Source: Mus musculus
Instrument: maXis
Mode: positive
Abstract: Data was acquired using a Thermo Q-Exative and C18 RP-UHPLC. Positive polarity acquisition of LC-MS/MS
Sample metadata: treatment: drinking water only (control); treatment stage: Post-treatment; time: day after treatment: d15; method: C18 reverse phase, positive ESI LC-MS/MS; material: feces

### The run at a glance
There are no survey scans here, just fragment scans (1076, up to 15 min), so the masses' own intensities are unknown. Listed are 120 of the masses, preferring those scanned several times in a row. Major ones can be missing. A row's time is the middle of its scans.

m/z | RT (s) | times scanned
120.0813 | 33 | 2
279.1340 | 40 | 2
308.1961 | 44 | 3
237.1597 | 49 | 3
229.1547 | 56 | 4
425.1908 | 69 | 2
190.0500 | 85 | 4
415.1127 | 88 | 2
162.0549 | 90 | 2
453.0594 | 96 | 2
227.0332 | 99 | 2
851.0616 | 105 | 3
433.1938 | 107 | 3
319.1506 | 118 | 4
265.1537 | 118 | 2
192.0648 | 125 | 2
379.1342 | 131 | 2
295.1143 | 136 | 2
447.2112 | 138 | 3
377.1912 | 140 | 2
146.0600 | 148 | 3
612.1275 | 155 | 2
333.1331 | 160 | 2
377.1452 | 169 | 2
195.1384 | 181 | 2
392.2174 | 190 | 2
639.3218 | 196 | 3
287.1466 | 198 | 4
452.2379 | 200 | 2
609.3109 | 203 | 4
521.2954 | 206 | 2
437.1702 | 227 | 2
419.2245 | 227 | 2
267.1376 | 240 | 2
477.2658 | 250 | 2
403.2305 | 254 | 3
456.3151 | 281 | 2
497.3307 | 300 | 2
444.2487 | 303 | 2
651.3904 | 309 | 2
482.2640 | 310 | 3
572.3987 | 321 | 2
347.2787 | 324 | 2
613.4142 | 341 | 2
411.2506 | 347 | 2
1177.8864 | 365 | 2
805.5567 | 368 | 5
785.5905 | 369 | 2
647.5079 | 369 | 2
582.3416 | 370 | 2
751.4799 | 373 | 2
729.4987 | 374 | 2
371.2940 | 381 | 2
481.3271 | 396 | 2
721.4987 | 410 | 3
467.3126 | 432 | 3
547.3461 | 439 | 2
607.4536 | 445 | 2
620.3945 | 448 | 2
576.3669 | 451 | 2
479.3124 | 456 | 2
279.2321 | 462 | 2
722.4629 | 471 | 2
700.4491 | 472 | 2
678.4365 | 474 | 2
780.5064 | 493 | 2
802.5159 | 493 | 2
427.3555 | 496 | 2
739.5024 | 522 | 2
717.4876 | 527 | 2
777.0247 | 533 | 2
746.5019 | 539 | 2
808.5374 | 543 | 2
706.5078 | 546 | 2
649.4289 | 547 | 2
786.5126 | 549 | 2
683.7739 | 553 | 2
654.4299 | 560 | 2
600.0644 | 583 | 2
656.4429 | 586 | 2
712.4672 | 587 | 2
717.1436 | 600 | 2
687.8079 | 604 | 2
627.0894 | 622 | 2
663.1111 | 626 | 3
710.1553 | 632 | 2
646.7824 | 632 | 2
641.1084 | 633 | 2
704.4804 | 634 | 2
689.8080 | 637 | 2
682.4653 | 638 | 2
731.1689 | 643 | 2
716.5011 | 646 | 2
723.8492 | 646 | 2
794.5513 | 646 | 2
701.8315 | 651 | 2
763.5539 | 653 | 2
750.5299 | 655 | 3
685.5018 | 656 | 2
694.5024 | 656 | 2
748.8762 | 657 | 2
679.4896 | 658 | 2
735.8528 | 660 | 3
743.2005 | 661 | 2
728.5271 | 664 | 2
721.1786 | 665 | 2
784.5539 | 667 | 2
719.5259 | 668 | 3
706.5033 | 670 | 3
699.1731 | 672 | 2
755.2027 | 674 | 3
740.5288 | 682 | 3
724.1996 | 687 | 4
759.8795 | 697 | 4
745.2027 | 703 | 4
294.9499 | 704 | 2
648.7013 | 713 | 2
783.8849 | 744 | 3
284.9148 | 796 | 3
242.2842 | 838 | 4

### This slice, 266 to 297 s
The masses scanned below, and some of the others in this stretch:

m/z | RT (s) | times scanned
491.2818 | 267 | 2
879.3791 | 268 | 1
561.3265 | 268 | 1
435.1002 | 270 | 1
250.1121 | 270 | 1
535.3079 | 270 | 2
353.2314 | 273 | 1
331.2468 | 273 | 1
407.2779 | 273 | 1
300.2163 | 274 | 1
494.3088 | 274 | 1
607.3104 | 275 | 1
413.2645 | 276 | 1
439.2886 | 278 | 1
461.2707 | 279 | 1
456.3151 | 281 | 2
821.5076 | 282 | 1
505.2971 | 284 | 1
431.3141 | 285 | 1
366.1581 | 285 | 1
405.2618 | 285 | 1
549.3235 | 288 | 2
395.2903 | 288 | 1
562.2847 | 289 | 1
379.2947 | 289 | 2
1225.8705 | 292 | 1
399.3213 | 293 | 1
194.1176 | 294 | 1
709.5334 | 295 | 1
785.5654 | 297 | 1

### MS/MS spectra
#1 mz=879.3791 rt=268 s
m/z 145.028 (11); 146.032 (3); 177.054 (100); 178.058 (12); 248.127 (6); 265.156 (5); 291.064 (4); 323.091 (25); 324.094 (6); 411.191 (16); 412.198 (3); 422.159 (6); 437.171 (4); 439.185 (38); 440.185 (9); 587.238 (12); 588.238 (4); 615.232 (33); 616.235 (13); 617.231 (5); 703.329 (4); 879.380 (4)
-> Ion C48H55N4O12+, likely [M+H]+ of C48H54N4O12; structure open.
Assigned peaks:
  879.380 C48H55N4O12+ (precursor)
  437.171 C24H25N2O6+
  422.159 C24H24NO6+
  411.191 C23H27N2O5+
  265.156 C14H21N2O3+
  248.127 C14H18NO3+
  177.054 C10H9O3+
  145.028 C9H5O2+

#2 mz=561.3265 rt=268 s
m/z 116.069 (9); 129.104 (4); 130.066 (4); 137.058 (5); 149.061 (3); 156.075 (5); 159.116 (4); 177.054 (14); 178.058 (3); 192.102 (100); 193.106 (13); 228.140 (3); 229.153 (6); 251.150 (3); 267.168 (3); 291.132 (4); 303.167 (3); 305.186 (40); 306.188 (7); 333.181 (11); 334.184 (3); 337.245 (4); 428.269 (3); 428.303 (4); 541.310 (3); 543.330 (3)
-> Ion C29H45N4O7+, likely [M+H]+ of C29H44N4O7; structure open. This scan alone may not settle the call.
Assigned peaks:
  333.181 C18H25N2O4+
  305.186 C17H25N2O3+
  229.153 C11H21N2O3+
  192.102 C11H14NO2+
  177.054 C10H9O3+

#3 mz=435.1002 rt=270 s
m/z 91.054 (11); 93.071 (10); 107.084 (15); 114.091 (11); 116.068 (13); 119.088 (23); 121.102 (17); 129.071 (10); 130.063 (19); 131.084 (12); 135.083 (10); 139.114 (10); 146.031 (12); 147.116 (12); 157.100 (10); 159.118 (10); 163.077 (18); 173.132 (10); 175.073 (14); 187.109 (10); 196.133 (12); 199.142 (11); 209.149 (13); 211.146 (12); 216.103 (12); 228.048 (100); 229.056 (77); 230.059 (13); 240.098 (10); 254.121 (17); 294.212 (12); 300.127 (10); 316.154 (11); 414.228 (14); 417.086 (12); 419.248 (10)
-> Fragments with one fitting formula: 173.132 C13H17+, 129.071 C10H9+, 121.102 C9H13+, 91.054 C7H7+.

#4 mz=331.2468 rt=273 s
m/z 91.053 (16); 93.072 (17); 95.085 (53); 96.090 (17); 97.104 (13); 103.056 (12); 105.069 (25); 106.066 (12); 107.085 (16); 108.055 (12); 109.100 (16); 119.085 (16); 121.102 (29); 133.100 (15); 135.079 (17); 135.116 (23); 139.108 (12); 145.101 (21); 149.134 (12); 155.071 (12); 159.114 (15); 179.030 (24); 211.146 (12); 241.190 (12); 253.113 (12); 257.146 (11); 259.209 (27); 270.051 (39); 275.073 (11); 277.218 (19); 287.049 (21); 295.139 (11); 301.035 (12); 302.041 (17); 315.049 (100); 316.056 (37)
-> Best ion formula, uncertain: C18H35O5+. This scan alone may not settle the call. Much of the strong signal is not assigned to this ion.

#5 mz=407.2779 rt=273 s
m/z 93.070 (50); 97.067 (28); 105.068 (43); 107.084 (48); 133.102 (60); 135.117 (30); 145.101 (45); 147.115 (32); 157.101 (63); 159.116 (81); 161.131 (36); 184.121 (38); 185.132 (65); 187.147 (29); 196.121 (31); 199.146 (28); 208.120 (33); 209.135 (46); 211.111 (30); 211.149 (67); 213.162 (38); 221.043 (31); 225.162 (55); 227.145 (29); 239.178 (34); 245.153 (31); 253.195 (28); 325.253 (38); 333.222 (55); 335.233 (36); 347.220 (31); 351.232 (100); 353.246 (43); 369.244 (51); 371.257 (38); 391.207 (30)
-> The ion is C24H39O5+.

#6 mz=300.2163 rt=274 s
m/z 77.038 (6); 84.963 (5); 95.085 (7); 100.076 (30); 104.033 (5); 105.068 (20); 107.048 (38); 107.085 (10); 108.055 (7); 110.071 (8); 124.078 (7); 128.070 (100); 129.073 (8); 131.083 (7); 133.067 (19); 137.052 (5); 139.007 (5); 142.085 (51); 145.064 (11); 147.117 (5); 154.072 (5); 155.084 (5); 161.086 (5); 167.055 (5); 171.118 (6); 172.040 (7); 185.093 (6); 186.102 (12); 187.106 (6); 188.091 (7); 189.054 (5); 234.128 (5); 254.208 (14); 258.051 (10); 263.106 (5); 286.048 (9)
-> Ion C16H30NO4+, likely [M+H]+ of C16H29NO4; structure open.
Assigned peaks:
  188.091 C8H14NO4+ loss of C8H16
  171.118 C13H15+
  155.084 C12H11+
  147.117 C11H15+
  145.064 C10H9O+
  128.070 C6H10NO2+ loss of C10H20O2
  107.085 C8H11+ loss of C8H19NO4
  107.048 C7H7O+
  100.076 C5H10NO+
  95.085 C7H11+
  77.038 C6H5+

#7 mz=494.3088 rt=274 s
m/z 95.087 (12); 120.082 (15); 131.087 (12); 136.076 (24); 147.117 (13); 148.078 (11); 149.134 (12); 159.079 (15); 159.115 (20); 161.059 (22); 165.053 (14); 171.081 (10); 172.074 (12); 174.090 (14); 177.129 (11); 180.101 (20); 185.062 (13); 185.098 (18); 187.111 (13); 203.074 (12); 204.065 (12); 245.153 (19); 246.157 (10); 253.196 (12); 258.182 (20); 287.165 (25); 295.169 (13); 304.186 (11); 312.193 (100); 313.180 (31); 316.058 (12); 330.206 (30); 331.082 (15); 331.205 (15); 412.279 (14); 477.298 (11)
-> Best ion formula, uncertain: C27H44NO7+. This scan alone may not settle the call.
Assigned peaks:
  412.279 C23H40O6+•
  331.205 C24H27O+
  330.206 C20H28NO3+ loss of C7H16O4
  312.193 C17H28O5+•
  287.165 C18H23O3+
  253.196 C19H25+
  245.153 C16H21O2+
  204.065 C11H10NO3+
  203.074 C15H9N+•
  187.111 C13H15O+
  174.090 C11H12NO+
  171.081 C12H11O+
  161.059 C10H9O2+
  147.117 C11H15+
  136.076 C8H10NO+
  95.087 C7H11+

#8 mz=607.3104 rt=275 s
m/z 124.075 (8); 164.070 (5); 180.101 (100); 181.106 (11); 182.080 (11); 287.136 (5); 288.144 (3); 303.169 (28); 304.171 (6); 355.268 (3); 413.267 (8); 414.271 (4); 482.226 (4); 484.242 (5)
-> Ion C33H43N4O7+, likely [M+H]+ of C33H42N4O7; structure open. Likely class: Tetrapyrroles and derivatives.
Assigned peaks:
  484.242 C26H34N3O6+ loss of C7H9NO
  482.226 C26H32N3O6+ loss of C7H11NO
  303.169 C17H23N2O3+
  182.080 C9H12NO3+
  180.101 C10H14NO2+
  164.070 C9H10NO2+
  124.075 C7H10NO+

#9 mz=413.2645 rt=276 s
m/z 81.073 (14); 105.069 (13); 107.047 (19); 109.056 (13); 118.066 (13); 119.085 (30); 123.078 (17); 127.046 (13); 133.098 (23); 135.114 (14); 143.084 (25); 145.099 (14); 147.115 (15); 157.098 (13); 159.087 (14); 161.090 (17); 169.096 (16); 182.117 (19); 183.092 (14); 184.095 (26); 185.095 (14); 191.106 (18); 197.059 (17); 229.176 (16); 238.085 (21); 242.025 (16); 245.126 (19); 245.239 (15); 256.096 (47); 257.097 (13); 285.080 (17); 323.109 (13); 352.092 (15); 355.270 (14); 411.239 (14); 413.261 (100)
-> Fragments with one fitting formula: 119.085 C9H11+, 118.066 C8H8N+, 105.069 C8H9+.

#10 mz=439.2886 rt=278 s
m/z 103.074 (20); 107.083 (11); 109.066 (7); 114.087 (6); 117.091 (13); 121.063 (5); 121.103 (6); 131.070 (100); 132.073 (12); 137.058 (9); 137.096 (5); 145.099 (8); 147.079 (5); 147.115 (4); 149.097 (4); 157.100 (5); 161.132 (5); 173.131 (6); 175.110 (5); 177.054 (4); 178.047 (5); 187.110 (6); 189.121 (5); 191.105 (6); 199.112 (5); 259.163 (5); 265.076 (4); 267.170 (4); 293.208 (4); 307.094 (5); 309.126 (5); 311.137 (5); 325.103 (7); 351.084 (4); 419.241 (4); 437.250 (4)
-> Ion C21H43O9+, likely [M+H]+ of C21H42O9; structure open. This ion alone may not settle the call.
Assigned peaks:
  199.112 C14H15O+
  177.054 C10H9O3+
  161.132 C12H17+
  137.096 C9H13O+
  131.070 C6H11O3+
  117.091 C6H13O2+
  103.074 C5H11O2+

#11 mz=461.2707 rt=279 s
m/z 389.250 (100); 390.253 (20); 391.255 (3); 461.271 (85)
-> Appears at about the same time as scan 10, and the two masses fit one molecule, C21H42O9, as [M+H]+ there and [M+Na]+ here. The ion is then C21H42NaO9+.
Assigned peaks:
  461.271 C21H42NaO9+ (precursor)
  389.250 C18H38NaO7+ loss of C3H4O2
Structure candidates for C21H42O9 [M+Na]+, most likely first:
  0.24 CC(O)COC(C)COC(C)COC(C)COC(C)COC(C)COCCC(=O)O
  0.11 CC(O)COC(C)COC(C)COC(C)COC(C)COC(C)COC(C)C(=O)O (in silico)
  0.65 other

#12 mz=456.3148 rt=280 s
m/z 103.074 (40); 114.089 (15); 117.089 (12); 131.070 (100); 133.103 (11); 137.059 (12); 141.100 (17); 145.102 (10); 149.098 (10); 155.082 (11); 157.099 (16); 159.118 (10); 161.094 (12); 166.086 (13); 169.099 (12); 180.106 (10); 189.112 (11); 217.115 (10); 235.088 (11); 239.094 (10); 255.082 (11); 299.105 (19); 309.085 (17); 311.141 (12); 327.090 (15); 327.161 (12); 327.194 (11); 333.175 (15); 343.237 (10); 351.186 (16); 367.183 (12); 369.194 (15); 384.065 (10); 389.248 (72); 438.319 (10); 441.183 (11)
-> Elutes with scan 10, and the two masses fit one molecule, C21H42O9, as [M+H]+ there and [M+NH4]+ here. The ion is then C21H46NO9+.

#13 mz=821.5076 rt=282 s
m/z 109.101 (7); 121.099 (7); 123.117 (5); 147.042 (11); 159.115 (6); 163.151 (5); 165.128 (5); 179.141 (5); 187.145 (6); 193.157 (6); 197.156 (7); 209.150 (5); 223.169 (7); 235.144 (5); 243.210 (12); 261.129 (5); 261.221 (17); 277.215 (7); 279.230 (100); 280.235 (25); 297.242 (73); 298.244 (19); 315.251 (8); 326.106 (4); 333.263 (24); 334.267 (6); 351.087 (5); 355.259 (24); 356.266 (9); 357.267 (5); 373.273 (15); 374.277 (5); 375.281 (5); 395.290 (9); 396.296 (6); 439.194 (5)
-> Fragments with one fitting formula: 123.117 C9H15+, 109.101 C8H13+.

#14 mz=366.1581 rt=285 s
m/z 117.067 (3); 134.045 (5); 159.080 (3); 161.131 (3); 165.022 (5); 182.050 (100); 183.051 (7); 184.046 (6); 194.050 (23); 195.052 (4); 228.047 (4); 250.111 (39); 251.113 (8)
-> Ion C16H24N5O3S+, likely [M+H]+ of C16H23N5O3S; structure open. Likely class: Purine nucleosides.
Assigned peaks:
  250.111 C11H16N5S+ loss of C5H8O3
  194.050 C7H8N5S+ loss of C9H16O3
  184.046 C5H6N5O3+ loss of C11H18S
  182.050 C6H8N5S+ loss of C10H16O3
  165.022 C6H5N4S+
  134.045 C5H4N5+
Structure candidates for C16H23N5O3S [M+H]+, most likely first:
  0.07 CSc1nc(NCC=C(C)C)c2ncn(C3OC(CO)CC3O)c2n1 (in silico)
  0.03 C=CC1(CCO)C(C)C(n2cnc3c(N)nc(SC)nc32)C(O)C1O
  0.03 CSc1nc(NCC=C(C)C)c2ncn(C3OC(C)C(O)C3O)c2n1 (in silico)
  0.87 other

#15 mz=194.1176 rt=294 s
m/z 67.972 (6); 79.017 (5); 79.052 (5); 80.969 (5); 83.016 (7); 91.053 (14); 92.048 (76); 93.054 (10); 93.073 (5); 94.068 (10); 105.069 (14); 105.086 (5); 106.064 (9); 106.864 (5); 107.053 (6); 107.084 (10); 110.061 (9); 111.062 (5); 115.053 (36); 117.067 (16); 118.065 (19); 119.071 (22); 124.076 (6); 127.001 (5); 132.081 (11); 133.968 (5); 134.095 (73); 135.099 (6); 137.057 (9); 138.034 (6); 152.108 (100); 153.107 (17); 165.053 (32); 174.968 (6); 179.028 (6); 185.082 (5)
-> Likely fusaric acid methyl ester, CCCCc1ccc(C(=O)OC)nc1 (C11H15NO2, [M+H]+). Likely class: Pyridines and derivatives.
Assigned peaks:
  152.108 C9H14NO+ loss of C2H2O
  134.095 C9H12N+ loss of C2H4O2
  132.081 C9H10N+ loss of C2H6O2
  124.076 C7H10NO+ loss of C4H6O
  118.065 C8H8N+ loss of C3H8O2
  115.053 C9H7+
  110.061 C6H8NO+ loss of C5H8O
  106.064 C7H8N+ loss of C4H8O2
  105.069 C8H9+ loss of C3H7NO2
  92.048 C6H6N+ loss of C5H10O2
  91.053 C7H7+ loss of C4H9NO2
  79.017 C5H3O+ loss of C6H13NO
Structure candidates for C11H15NO2 [M+H]+, most likely first:
  0.74 fusaric acid methyl ester, CCCCc1ccc(C(=O)OC)nc1
  0.26 other

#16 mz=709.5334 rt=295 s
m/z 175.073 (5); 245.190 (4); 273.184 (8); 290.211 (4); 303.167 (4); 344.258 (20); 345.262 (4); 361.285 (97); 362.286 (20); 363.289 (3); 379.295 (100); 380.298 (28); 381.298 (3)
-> Ranked ion formulas (unconfirmed): C40H73N2O8+ 0.17.

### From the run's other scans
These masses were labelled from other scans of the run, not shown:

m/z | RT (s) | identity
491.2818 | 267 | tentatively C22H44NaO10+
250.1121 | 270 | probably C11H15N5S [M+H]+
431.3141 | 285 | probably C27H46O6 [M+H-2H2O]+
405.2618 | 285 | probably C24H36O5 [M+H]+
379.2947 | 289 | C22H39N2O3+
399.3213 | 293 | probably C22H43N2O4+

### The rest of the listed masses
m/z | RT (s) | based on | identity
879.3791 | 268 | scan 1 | probably C48H54N4O12 [M+H]+
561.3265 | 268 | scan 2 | probably C29H44N4O7 [M+H]+
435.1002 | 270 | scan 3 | unassigned
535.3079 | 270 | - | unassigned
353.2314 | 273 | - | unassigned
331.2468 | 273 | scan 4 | tentatively C18H35O5+ (the spectrum may be mixed)
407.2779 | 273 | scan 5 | probably C24H39O5+
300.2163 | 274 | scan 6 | probably C16H29NO4 [M+H]+
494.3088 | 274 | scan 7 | tentatively C27H44NO7+
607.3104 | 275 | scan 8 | probably C33H42N4O7 [M+H]+
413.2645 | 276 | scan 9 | unassigned
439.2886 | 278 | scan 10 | probably C21H42O9 [M+H]+
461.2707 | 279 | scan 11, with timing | probably [M+Na]+ of the molecule that gives 439.2886 (C21H42O9)
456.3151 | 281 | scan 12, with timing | probably [M+NH4]+ of the molecule that gives 439.2886 (C21H42O9)
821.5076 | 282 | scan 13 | unassigned
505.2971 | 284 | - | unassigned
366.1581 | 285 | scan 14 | probably C16H23N5O3S [M+H]+
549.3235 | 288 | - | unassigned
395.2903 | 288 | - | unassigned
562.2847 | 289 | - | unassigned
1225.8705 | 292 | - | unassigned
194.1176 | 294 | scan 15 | likely fusaric acid methyl ester, C11H15NO2 [M+H]+
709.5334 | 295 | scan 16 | unassigned
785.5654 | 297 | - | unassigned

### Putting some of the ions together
- At 278 s, 3 masses probably come from one molecule, C21H42O9: 439.2886 [M+H]+, 461.2707 [M+Na]+ and 456.3151 [M+NH4]+.